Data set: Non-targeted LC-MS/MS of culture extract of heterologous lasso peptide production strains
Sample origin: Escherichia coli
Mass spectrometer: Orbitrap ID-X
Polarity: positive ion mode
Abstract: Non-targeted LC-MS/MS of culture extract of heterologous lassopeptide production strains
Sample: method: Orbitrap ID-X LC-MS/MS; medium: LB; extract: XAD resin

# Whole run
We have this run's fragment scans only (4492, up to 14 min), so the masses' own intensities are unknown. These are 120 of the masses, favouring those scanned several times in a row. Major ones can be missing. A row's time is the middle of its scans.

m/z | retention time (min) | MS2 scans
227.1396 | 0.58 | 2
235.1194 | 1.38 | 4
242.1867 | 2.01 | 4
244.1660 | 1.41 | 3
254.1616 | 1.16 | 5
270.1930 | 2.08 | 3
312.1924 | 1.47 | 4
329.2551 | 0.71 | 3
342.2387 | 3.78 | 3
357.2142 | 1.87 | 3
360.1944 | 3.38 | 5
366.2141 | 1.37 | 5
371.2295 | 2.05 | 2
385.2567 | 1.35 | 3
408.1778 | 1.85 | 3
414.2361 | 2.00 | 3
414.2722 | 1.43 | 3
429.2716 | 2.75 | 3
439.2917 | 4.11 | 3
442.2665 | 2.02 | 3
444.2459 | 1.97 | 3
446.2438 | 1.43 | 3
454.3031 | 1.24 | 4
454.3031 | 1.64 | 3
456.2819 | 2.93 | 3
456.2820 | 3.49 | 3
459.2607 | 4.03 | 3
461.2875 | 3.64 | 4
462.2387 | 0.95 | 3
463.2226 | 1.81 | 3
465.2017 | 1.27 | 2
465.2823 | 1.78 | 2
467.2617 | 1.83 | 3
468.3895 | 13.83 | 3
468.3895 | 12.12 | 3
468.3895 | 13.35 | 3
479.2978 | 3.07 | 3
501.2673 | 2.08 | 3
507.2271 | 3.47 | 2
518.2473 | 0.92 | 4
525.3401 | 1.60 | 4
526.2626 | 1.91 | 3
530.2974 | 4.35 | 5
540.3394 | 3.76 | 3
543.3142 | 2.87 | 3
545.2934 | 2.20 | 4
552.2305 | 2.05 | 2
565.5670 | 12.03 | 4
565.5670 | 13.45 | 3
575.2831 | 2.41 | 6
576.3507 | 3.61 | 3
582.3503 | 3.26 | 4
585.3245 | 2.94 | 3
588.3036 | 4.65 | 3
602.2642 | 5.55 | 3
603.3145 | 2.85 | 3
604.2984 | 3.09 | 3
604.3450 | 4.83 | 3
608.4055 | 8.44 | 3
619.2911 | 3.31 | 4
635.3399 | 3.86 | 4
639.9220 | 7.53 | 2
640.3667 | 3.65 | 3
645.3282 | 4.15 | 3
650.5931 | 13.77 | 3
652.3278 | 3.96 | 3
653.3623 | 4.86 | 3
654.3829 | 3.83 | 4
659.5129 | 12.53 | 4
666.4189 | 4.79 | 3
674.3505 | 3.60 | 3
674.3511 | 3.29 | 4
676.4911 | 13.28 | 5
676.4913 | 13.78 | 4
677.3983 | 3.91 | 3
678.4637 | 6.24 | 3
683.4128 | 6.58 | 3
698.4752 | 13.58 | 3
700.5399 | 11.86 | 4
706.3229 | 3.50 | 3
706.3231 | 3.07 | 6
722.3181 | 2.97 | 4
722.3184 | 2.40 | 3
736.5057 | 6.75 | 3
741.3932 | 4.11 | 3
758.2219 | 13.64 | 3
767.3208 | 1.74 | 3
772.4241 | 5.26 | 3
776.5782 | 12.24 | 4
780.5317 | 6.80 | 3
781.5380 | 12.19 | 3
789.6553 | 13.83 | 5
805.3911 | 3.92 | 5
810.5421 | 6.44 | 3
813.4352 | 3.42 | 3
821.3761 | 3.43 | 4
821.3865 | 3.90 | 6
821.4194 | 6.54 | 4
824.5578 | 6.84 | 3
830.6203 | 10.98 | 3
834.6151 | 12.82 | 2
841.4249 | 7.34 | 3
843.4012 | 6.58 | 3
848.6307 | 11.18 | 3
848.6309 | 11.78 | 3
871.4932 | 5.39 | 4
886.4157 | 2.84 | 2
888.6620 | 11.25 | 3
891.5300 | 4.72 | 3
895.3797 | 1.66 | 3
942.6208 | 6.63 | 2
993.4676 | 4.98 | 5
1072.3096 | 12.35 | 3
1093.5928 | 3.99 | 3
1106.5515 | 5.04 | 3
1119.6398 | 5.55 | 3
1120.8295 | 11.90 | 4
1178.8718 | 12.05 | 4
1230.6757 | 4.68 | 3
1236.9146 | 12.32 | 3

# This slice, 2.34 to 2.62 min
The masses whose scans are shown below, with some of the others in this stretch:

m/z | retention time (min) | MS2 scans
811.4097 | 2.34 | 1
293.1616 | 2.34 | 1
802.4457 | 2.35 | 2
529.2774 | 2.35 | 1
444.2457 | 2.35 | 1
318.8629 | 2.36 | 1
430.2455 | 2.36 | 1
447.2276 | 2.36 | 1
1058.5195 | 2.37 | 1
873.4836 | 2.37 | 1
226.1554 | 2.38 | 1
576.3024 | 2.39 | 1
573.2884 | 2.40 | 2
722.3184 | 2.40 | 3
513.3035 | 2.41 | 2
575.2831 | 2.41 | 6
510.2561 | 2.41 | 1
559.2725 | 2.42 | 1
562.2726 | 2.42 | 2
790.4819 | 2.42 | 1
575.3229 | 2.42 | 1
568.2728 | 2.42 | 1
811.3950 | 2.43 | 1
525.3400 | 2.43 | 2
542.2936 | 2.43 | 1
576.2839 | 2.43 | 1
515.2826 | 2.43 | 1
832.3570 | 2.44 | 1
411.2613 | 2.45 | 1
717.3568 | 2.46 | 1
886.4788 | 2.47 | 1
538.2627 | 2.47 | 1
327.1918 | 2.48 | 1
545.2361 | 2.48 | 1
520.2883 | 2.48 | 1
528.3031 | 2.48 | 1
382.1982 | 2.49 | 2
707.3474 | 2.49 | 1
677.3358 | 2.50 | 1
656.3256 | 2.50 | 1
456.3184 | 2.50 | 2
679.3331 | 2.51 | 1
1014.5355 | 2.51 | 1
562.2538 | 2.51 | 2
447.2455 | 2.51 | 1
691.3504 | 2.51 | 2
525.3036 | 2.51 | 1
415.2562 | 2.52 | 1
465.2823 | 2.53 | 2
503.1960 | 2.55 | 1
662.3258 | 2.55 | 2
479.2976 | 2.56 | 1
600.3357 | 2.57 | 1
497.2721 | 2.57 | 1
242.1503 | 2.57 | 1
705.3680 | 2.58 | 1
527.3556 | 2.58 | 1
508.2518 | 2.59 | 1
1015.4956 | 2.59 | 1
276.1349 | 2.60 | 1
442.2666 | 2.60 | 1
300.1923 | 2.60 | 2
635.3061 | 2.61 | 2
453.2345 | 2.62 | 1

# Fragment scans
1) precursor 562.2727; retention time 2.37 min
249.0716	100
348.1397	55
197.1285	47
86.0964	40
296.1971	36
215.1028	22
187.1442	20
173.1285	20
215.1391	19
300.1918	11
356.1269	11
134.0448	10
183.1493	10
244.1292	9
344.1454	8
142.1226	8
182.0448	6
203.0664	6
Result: C23H40N5O11+; most likely C23H39N5O11 as [M+H]+. No structure assigned. A better scan would help confirm this. Confidence 0.89.
Peak formulas, by exact mass:
- 86.0964 C5H12N+
- 134.0448 C4H8NO4+
- 142.1226 C8H16NO+
- 173.1285 C8H17N2O2+
- 182.0448 C8H8NO4+
- 183.1493 C10H19N2O+
- 187.1442 C9H19N2O2+
- 197.1285 C10H17N2O2+
- 203.0664 C7H11N2O5+
- 215.1028 C9H15N2O4+
- 215.1391 C10H19N2O3+
- 244.1292 C10H18N3O4+
- 249.0716 C8H13N2O7+
- 296.1971 C15H26N3O3+
- 300.1918 C14H26N3O4+
- 344.1454 C14H22N3O7+
- 348.1397 C13H22N3O8+
- 356.1269 C20H20O6+•

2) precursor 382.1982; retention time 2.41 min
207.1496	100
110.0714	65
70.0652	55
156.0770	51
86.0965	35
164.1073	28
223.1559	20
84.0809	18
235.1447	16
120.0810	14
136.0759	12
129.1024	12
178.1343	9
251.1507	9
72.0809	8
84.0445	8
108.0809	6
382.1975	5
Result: Ranked ion formulas (unconfirmed): C18H28N3O6+ 0.46. Fragments with one fitting formula: 164.1073 C10H14NO+, 156.0770 C6H10N3O2+, 136.0759 C8H10NO+, 129.1024 C6H13N2O+, 120.0810 C8H10N+, 110.0714 C5H8N3+, 108.0809 C7H10N+, 86.0965 C5H12N+, 84.0809 C5H10N+, 84.0445 C4H6NO+, 72.0809 C4H10N+, 70.0652 C4H8N+. Often a marker: 110.0714 (histidine immonium), 86.0965 (leucine or isoleucine immonium), 84.0809 (lysine or pipecolate immonium); isomers are possible.

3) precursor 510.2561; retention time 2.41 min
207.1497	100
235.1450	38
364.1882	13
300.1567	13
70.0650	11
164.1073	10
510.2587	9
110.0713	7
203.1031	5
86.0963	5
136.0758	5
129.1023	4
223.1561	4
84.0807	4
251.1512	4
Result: Fragments with one fitting formula: 164.1073 C10H14NO+, 110.0713 C5H8N3+, 86.0963 C5H12N+, 70.0650 C4H8N+.

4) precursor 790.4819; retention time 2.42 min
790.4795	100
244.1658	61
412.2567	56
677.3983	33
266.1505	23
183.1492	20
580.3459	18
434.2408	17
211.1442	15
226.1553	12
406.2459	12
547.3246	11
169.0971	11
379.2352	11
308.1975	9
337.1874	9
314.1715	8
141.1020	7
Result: Fragments with one fitting formula: 169.0971 C8H13N2O2+, 141.1020 C7H13N2O+.

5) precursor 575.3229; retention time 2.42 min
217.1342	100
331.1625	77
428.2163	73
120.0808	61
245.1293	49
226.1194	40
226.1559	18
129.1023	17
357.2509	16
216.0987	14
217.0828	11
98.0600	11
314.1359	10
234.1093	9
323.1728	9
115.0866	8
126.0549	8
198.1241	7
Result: Fragments with one fitting formula: 129.1023 C6H13N2O+, 126.0549 C6H8NO2+, 120.0808 C8H10N+, 115.0866 C5H11N2O+, 98.0600 C5H8NO+. Often a marker: 120.0808 (phenylalanine immonium); isomers are possible.

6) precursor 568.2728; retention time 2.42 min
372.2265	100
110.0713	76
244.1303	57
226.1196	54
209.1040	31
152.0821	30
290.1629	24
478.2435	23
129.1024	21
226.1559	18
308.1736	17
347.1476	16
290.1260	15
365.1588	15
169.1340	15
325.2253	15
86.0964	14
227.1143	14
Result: Tentative composition C24H38N7O9+. The call may need more than this one scan. Confidence 0.51.
Peak formulas, by exact mass:
- 86.0964 C5H12N+
- 110.0713 C5H8N3+
- 129.1024 C6H13N2O+
- 152.0821 C7H10N3O+
- 169.1340 C9H17N2O+
- 209.1040 C9H13N4O2+
- 226.1559 C11H20N3O2+
- 227.1143 C9H15N4O3+
- 244.1303 C11H14N7+
- 290.1260 C15H18N2O4+•
- 290.1629 C16H22N2O3+•
- 365.1588 C19H25O7+
- 478.2435 C23H34N4O7+•

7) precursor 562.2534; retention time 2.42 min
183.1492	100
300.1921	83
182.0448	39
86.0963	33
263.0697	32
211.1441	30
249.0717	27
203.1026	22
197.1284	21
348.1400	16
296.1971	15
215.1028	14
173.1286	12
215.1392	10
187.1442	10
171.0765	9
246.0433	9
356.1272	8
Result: C23H40N5O9S+; most likely C23H39N5O9S as [M+H]+. No structure assigned. Confidence 0.82.
Peak formulas, by exact mass:
- 86.0963 C5H12N+
- 171.0765 C7H11N2O3+
- 173.1286 C8H17N2O2+
- 182.0448 C8H8NO4+
- 183.1492 C10H19N2O+
- 187.1442 C9H19N2O2+
- 197.1284 C10H17N2O2+
- 203.1026 C8H15N2O4+
- 211.1441 C11H19N2O2+
- 215.1028 C9H15N2O4+
- 215.1392 C10H19N2O3+
- 246.0433 C9H12NO5S+
- 249.0717 C8H13N2O7+
- 296.1971 C15H26N3O3+
- 300.1921 C14H26N3O4+
- 348.1400 C13H22N3O8+
- 356.1272 C15H22N3O5S+

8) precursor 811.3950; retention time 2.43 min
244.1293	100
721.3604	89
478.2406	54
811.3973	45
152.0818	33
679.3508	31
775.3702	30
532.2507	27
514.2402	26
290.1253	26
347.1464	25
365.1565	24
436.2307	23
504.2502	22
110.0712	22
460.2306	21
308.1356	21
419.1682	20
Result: Losses from the precursor: C5H8O4 to 679.3508. Fragments with one fitting formula: 152.0818 C7H10N3O+, 110.0712 C5H8N3+. Often a marker: 110.0712 (histidine immonium); isomers are possible.

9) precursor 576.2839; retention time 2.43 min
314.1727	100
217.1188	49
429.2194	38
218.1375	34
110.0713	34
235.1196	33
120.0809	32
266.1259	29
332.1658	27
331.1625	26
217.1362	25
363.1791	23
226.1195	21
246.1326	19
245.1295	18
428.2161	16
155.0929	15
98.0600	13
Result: [M+H]+ of C27H38N6O8; a weak lead is NC(=O)CCC(NC(=O)C1CCCN1C(=O)C1CCCN1C(=O)C(N)Cc1ccccc1)C(=O)NC(CO)C(=O)O or something close to it. The selected precursor is its M+1 isotope peak. Confidence 0.62.

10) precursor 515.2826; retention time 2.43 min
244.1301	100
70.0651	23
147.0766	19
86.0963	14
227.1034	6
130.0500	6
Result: [M+H]+ of C22H38N6O8; a weak lead is CC(C)CC(N)C(=O)NC(CO)C(=O)N1CCCC1C(=O)NC(C)C(=O)NC(CCC(N)=O)C(=O)O or something close to it. Confidence 0.50. Likely class: Polypeptides.
Peak formulas, by exact mass:
- 70.0651 C4H8N+
- 86.0963 C5H12N+
- 130.0500 C5H8NO3+
- 147.0766 C5H11N2O3+

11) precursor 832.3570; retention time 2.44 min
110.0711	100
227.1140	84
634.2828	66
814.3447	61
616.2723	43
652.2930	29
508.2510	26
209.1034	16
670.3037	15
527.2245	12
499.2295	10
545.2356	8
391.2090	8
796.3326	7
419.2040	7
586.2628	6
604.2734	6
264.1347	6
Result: Losses from the precursor: H2O to 814.3447, C6H10O5 to 670.3037, C6H12O6 to 652.2930, C12H20O10 to 508.2510. Fragments with one fitting formula: 110.0711 C5H8N3+. Often a marker: 110.0711 (histidine immonium); isomers are possible.

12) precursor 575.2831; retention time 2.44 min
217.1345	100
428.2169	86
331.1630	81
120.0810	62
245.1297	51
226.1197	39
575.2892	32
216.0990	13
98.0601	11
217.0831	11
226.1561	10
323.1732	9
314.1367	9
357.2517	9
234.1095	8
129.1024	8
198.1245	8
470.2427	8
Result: [M+H]+ of C27H38N6O8; probably NC(=O)CCC(NC(=O)C1CCCN1C(=O)C1CCCN1C(=O)C(N)Cc1ccccc1)C(=O)NC(CO)C(=O)O or a near isomer. Confidence 0.78.
Peak formulas, by exact mass:
- 98.0601 C5H8NO+
- 120.0810 C8H10N+
- 129.1024 C6H13N2O+
- 198.1245 C9H16N3O2+
- 217.0831 C9H9N6O+
- 217.1345 C13H17N2O+
- 226.1197 C12H18O4+•
- 428.2169 C23H30N3O5+
- 575.2892 precursor

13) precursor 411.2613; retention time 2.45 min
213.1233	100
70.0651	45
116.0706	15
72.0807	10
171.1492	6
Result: [M+H]+ of C20H34N4O5; probably CC(C)C(N)C(=O)NC(C(=O)N1CCCC1C(=O)N1CCCC1C(=O)O)C(C)C or a near isomer. Confidence 0.76. Likely class: Polypeptides.
Peak formulas, by exact mass:
- 70.0651 C4H8N+
- 72.0807 C4H10N+
- 116.0706 C5H10NO2+
- 171.1492 C9H19N2O+
- 213.1233 C10H17N2O3+

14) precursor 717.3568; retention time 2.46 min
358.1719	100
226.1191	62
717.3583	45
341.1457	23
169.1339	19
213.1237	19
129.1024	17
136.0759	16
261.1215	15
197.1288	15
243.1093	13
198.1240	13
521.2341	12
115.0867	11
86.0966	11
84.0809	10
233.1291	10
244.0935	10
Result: Tentative composition C33H49N8O10+. Confidence 0.57.
Peak formulas, by exact mass:
- 84.0809 C5H10N+
- 86.0966 C5H12N+
- 115.0867 C5H11N2O+
- 129.1024 C6H13N2O+
- 136.0759 C8H10NO+
- 169.1339 C9H17N2O+
- 197.1288 C10H17N2O2+
- 198.1240 C9H16N3O2+
- 213.1237 C10H17N2O3+
- 226.1191 C10H16N3O3+
- 233.1291 C13H17N2O2+
- 261.1215 C10H13N8O+
- 521.2341 C23H33N6O8+
- 717.3583 precursor

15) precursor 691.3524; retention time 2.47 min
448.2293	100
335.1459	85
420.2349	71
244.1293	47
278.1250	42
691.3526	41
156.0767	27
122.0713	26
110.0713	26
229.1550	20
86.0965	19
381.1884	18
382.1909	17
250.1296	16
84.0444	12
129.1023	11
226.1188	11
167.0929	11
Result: C30H47N10O9+; most likely C30H46N10O9 as [M+H]+. No structure assigned. Confidence 0.87.
Peak formulas, by exact mass:
- 84.0444 C4H6NO+
- 86.0965 C5H12N+
- 110.0713 C5H8N3+
- 122.0713 C6H8N3+
- 129.1023 C6H13N2O+
- 156.0767 C6H10N3O2+
- 167.0929 C7H11N4O+
- 226.1188 C10H16N3O3+
- 229.1550 C11H21N2O3+
- 244.1293 C10H18N3O4+
- 250.1296 C11H16N5O2+
- 278.1250 C12H16N5O3+
- 691.3526 precursor

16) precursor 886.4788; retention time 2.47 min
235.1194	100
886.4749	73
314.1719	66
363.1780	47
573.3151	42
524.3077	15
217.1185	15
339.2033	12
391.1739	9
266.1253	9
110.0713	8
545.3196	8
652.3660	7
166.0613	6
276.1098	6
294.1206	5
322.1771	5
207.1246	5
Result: C41H64N11O11+; most likely C41H63N11O11 as [M+H]+. No structure assigned. Confidence 0.86.
Peak formulas, by exact mass:
- 110.0713 C5H8N3+
- 166.0613 C7H8N3O2+
- 207.1246 C10H15N4O+
- 217.1185 C9H17N2O4+
- 235.1194 C11H15N4O2+
- 266.1253 C11H16N5O3+
- 276.1098 C12H14N5O3+
- 886.4749 precursor

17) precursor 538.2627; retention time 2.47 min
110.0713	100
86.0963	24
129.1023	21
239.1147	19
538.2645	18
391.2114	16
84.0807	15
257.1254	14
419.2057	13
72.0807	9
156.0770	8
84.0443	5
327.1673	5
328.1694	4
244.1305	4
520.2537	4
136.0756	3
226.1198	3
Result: C23H36N7O8+; most likely C23H35N7O8 as [M+H]+. No structure assigned. Confidence 0.84.
Peak formulas, by exact mass:
- 72.0807 C4H10N+
- 84.0443 C4H6NO+
- 84.0807 C5H10N+
- 86.0963 C5H12N+
- 110.0713 C5H8N3+
- 129.1023 C6H13N2O+
- 156.0770 C6H10N3O2+
- 239.1147 C10H15N4O3+
- 244.1305 C11H14N7+
- 538.2645 precursor

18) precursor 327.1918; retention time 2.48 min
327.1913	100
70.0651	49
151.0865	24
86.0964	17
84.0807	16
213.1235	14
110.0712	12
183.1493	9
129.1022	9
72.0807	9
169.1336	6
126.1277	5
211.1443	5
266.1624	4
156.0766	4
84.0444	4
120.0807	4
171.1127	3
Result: Tentative composition C16H27N2O5+. Confidence 0.60.
Peak formulas, by exact mass:
- 70.0651 C4H8N+
- 72.0807 C4H10N+
- 84.0444 C4H6NO+
- 84.0807 C5H10N+
- 86.0964 C5H12N+
- 120.0807 C8H10N+
- 126.1277 C8H16N+
- 129.1022 C6H13N2O+
- 151.0865 C8H11N2O+
- 169.1336 C9H17N2O+
- 171.1127 C8H15N2O2+
- 183.1493 C10H19N2O+
- 211.1443 C11H19N2O2+
- 213.1235 C10H17N2O3+
- 327.1913 precursor

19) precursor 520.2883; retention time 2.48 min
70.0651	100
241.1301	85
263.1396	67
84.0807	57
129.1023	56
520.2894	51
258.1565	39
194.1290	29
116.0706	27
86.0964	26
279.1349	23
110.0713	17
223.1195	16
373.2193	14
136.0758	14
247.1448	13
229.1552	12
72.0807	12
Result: Tentative composition C24H38N7O6+. Confidence 0.53.
Peak formulas, by exact mass:
- 70.0651 C4H8N+
- 72.0807 C4H10N+
- 84.0807 C5H10N+
- 86.0964 C5H12N+
- 110.0713 C5H8N3+
- 116.0706 C5H10NO2+
- 129.1023 C6H13N2O+
- 136.0758 C8H10NO+
- 194.1290 C10H16N3O+
- 223.1195 C10H15N4O2+
- 229.1552 C11H21N2O3+
- 241.1301 C10H17N4O3+
- 247.1448 C14H19N2O2+
- 258.1565 C10H20N5O3+
- 263.1396 C14H19N2O3+
- 373.2193 C15H29N6O5+
- 520.2894 precursor

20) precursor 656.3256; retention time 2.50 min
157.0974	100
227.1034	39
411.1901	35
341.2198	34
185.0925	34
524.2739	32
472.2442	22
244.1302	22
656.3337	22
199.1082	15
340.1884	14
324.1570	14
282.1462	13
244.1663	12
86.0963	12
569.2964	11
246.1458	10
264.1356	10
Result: [M+H]+ of C28H45N7O11; a weak lead is CCC(C)C(NC(=O)C(CCC(=O)O)NC(=O)C1CCCN1C(=O)C1CCCN1C(=O)C(N)CO)C(=O)NC(CC(N)=O)C(=O)O or something close to it. Confidence 0.50.
Peak formulas, by exact mass:
- 86.0963 C5H12N+
- 157.0974 C7H13N2O2+
- 185.0925 C8H13N2O3+
- 199.1082 C9H15N2O3+
- 244.1663 C11H22N3O3+
- 282.1462 C14H16N7+
- 324.1570 C16H18N7O+
- 340.1884 C17H22N7O+
- 411.1901 C20H29NO8+•
- 472.2442 C25H34N3O6+
Possible structures for C28H45N7O11 [M+H]+ (probability):
- CCC(C)C(NC(=O)C(CCC(=O)O)NC(=O)C1CCCN1C(=O)C1CCCN1C(=O)C(N)CO)C(=O)NC(CC(N)=O)C(=O)O (0.28)
- other (0.72)

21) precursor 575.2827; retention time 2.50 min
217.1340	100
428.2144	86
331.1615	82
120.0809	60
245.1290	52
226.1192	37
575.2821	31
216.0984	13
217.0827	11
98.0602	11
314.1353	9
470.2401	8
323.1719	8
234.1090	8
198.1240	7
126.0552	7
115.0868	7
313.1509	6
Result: [M+H]+ of C27H38N6O8; probably NC(=O)CCC(NC(=O)C1CCCN1C(=O)C1CCCN1C(=O)C(N)Cc1ccccc1)C(=O)NC(CO)C(=O)O or a near isomer. Confidence 0.78.
Peak formulas, by exact mass:
- 98.0602 C5H8NO+
- 115.0868 C5H11N2O+
- 120.0809 C8H10N+
- 126.0552 C6H8NO2+
- 198.1240 C9H16N3O2+
- 216.0984 C8H14N3O4+
- 217.1340 C13H17N2O+
- 226.1192 C10H16N3O3+
- 234.1090 C8H16N3O5+
- 245.1290 C14H17N2O2+
- 313.1509 C13H21N4O5+
- 314.1353 C13H20N3O6+
- 323.1719 C15H23N4O4+
- 331.1615 C13H23N4O6+
- 428.2144 C18H30N5O7+
- 470.2401 C24H32N5O5+
- 575.2821 precursor

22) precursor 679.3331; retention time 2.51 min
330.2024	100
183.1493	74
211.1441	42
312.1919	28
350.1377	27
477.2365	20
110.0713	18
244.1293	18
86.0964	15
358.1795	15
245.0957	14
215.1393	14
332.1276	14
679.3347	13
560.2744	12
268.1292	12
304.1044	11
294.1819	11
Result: Fragments with one fitting formula: 110.0713 C5H8N3+, 86.0964 C5H12N+. Often a marker: 110.0713 (histidine immonium), 86.0964 (leucine or isoleucine immonium); isomers are possible.

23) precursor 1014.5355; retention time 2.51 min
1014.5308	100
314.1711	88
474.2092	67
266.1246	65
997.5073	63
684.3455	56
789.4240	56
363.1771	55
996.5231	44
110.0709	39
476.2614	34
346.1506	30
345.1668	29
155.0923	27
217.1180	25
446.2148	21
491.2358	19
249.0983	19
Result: Losses from the precursor: NH3 to 997.5073, H2O to 996.5231. Fragments with one fitting formula: 155.0923 C6H11N4O+, 110.0709 C5H8N3+. Often a marker: 110.0709 (histidine immonium); isomers are possible.

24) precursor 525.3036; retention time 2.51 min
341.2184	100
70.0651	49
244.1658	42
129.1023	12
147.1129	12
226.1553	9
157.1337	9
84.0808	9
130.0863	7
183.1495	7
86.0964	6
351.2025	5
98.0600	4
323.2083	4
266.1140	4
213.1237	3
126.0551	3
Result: [M+H]+ of C24H40N6O7; a weak lead is NCCCCC(NC(=O)C(CO)NC(=O)C1CCCN1C(=O)C1CCCN1C(=O)C1CCCN1)C(=O)O or something close to it. Confidence 0.50.
Peak formulas, by exact mass:
- 70.0651 C4H8N+
- 84.0808 C5H10N+
- 86.0964 C5H12N+
- 98.0600 C5H8NO+
- 129.1023 C6H13N2O+
- 130.0863 C6H12NO2+
- 147.1129 C6H15N2O2+
- 157.1337 C8H17N2O+
- 183.1495 C10H19N2O+
- 226.1553 C11H20N3O2+
- 244.1658 C11H22N3O3+
- 323.2083 C16H27N4O3+
- 341.2184 C16H29N4O4+
- 351.2025 C17H27N4O4+

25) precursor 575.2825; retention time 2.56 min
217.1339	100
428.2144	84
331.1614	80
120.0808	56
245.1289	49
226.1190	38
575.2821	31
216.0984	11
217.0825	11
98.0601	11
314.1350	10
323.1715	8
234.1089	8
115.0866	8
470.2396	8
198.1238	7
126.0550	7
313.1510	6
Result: [M+H]+ of C27H38N6O8; probably NC(=O)CCC(NC(=O)C1CCCN1C(=O)C1CCCN1C(=O)C(N)Cc1ccccc1)C(=O)NC(CO)C(=O)O or a near isomer. Confidence 0.79.
Peak formulas, by exact mass:
- 98.0601 C5H8NO+
- 115.0866 C5H11N2O+
- 120.0808 C8H10N+
- 126.0550 C6H8NO2+
- 198.1238 C9H16N3O2+
- 216.0984 C8H14N3O4+
- 217.1339 C13H17N2O+
- 226.1190 C10H16N3O3+
- 234.1089 C8H16N3O5+
- 245.1289 C14H17N2O2+
- 313.1510 C13H21N4O5+
- 314.1350 C13H20N3O6+
- 323.1715 C15H23N4O4+
- 331.1614 C13H23N4O6+
- 428.2144 C18H30N5O7+
- 470.2396 C24H32N5O5+
- 575.2821 precursor

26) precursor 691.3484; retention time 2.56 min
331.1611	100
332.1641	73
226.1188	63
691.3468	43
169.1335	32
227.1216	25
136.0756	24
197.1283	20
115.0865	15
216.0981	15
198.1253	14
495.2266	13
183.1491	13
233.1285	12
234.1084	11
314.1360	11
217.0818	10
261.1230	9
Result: C32H48N7O10+; most likely C32H47N7O10 as [M+H]+. No structure assigned. The selected precursor is its M+1 isotope peak. Confidence 0.73.

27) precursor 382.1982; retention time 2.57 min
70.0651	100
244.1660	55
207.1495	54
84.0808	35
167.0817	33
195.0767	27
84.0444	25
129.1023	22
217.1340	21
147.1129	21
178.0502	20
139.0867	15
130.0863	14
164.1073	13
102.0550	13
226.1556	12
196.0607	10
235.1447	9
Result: Tentative composition C18H28N3O6+. Another ion of the same compound would help confirm this. Confidence 0.57.
Peak formulas, by exact mass:
- 70.0651 C4H8N+
- 84.0444 C4H6NO+
- 84.0808 C5H10N+
- 102.0550 C4H8NO2+
- 129.1023 C6H13N2O+
- 130.0863 C6H12NO2+
- 139.0867 C7H11N2O+
- 147.1129 C6H15N2O2+
- 164.1073 C10H14NO+
- 167.0817 C8H11N2O2+
- 178.0502 C9H8NO3+
- 195.0767 C9H11N2O3+
- 196.0607 C9H10NO4+
- 207.1495 C12H19N2O+
- 217.1340 C13H17N2O+
- 226.1556 C11H20N3O2+
- 235.1447 C13H19N2O2+
- 244.1660 C11H22N3O3+

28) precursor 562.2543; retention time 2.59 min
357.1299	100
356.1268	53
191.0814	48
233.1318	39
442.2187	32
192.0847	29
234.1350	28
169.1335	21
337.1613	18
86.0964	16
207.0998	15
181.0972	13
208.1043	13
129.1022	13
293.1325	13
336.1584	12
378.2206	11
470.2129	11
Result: C23H40N5O9S+; most likely C23H39N5O9S as [M+H]+. No structure assigned. A better scan would help confirm this. Confidence 0.77.
Peak formulas, by exact mass:
- 86.0964 C5H12N+
- 129.1022 C6H13N2O+
- 169.1335 C9H17N2O+
- 181.0972 C9H13N2O2+
- 191.0814 C10H11N2O2+
- 192.0847 C11H14NS+
- 207.0998 C10H13N3O2+•
- 208.1043 C5H14N5O4+
- 234.1350 C11H16N5O+
- 356.1268 C15H22N3O5S+
- 357.1299 C15H21N2O8+
- 378.2206 C20H32N3O2S+
- 442.2187 C20H32N3O8+
- 470.2129 C21H32N3O9+ loss of C2H8N2S

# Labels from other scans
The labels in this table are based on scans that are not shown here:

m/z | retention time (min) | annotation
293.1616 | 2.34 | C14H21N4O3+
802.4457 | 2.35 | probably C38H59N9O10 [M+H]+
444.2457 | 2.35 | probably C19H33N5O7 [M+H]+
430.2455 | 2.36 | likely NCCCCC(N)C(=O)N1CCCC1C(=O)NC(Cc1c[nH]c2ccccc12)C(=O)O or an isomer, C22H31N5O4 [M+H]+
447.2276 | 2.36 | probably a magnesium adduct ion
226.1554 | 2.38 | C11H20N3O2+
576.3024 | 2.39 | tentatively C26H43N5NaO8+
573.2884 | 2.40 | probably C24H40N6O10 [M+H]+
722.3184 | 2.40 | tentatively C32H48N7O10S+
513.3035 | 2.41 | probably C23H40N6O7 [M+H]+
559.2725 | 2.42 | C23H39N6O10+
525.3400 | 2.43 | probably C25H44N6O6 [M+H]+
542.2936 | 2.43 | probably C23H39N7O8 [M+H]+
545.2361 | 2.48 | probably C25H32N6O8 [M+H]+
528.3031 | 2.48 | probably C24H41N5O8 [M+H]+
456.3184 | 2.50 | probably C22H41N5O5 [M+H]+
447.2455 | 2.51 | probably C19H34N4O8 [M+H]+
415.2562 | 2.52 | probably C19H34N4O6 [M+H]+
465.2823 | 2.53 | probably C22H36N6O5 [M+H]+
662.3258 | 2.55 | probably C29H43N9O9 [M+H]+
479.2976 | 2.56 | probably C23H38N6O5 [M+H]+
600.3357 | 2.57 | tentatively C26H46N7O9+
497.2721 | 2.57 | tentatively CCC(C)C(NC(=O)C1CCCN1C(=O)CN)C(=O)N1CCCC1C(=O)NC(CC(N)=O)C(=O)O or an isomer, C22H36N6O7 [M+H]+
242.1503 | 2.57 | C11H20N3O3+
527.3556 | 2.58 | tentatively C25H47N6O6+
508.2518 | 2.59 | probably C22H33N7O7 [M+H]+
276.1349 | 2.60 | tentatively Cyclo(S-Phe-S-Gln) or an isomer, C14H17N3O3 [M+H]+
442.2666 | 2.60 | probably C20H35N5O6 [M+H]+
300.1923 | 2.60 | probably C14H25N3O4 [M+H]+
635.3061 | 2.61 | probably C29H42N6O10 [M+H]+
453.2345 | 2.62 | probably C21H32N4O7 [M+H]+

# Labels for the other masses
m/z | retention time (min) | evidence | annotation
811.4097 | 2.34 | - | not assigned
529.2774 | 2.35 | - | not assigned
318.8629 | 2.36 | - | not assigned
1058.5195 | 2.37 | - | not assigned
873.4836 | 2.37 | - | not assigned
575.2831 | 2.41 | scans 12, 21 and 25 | likely NC(=O)CCC(NC(=O)C1CCCN1C(=O)C1CCCN1C(=O)C(N)Cc1ccccc1)C(=O)NC(CO)C(=O)O or an isomer, C27H38N6O8 [M+H]+
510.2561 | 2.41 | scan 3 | not assigned
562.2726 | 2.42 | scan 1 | probably C23H39N5O11 [M+H]+
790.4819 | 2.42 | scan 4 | not assigned
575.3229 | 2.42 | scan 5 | not assigned
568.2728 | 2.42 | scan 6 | tentatively C24H38N7O9+
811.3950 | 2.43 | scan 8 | not assigned
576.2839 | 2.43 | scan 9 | perhaps an isotope peak of C27H39N6O8+
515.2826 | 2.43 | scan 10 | tentatively CC(C)CC(N)C(=O)NC(CO)C(=O)N1CCCC1C(=O)NC(C)C(=O)NC(CCC(N)=O)C(=O)O or an isomer, C22H38N6O8 [M+H]+
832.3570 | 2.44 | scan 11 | not assigned
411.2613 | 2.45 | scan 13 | likely CC(C)C(N)C(=O)NC(C(=O)N1CCCC1C(=O)N1CCCC1C(=O)O)C(C)C or an isomer, C20H34N4O5 [M+H]+
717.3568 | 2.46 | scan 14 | tentatively C33H49N8O10+
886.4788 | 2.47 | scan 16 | probably C41H63N11O11 [M+H]+
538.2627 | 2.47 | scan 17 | probably C23H35N7O8 [M+H]+
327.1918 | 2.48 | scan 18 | tentatively C16H27N2O5+
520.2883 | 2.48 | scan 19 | tentatively C24H38N7O6+
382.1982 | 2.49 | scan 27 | tentatively C18H28N3O6+
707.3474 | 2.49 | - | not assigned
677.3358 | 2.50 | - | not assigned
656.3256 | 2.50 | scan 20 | tentatively CCC(C)C(NC(=O)C(CCC(=O)O)NC(=O)C1CCCN1C(=O)C1CCCN1C(=O)C(N)CO)C(=O)NC(CC(N)=O)C(=O)O or an isomer, C28H45N7O11 [M+H]+
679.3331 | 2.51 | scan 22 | not assigned
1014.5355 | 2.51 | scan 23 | not assigned
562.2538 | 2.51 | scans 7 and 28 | probably C23H39N5O9S [M+H]+
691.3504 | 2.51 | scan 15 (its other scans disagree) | probably C30H46N10O9 [M+H]+
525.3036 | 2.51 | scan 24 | tentatively NCCCCC(NC(=O)C(CO)NC(=O)C1CCCN1C(=O)C1CCCN1C(=O)C1CCCN1)C(=O)O or an isomer, C24H40N6O7 [M+H]+
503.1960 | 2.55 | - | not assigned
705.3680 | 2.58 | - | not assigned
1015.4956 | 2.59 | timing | probably [2M+H]+ of the molecule that gives 508.2518 (C22H33N7O7)

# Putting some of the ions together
- At 2.59 min, 2 masses probably come from one molecule, C22H33N7O7: 508.2518 [M+H]+ and 1015.4956 [2M+H]+.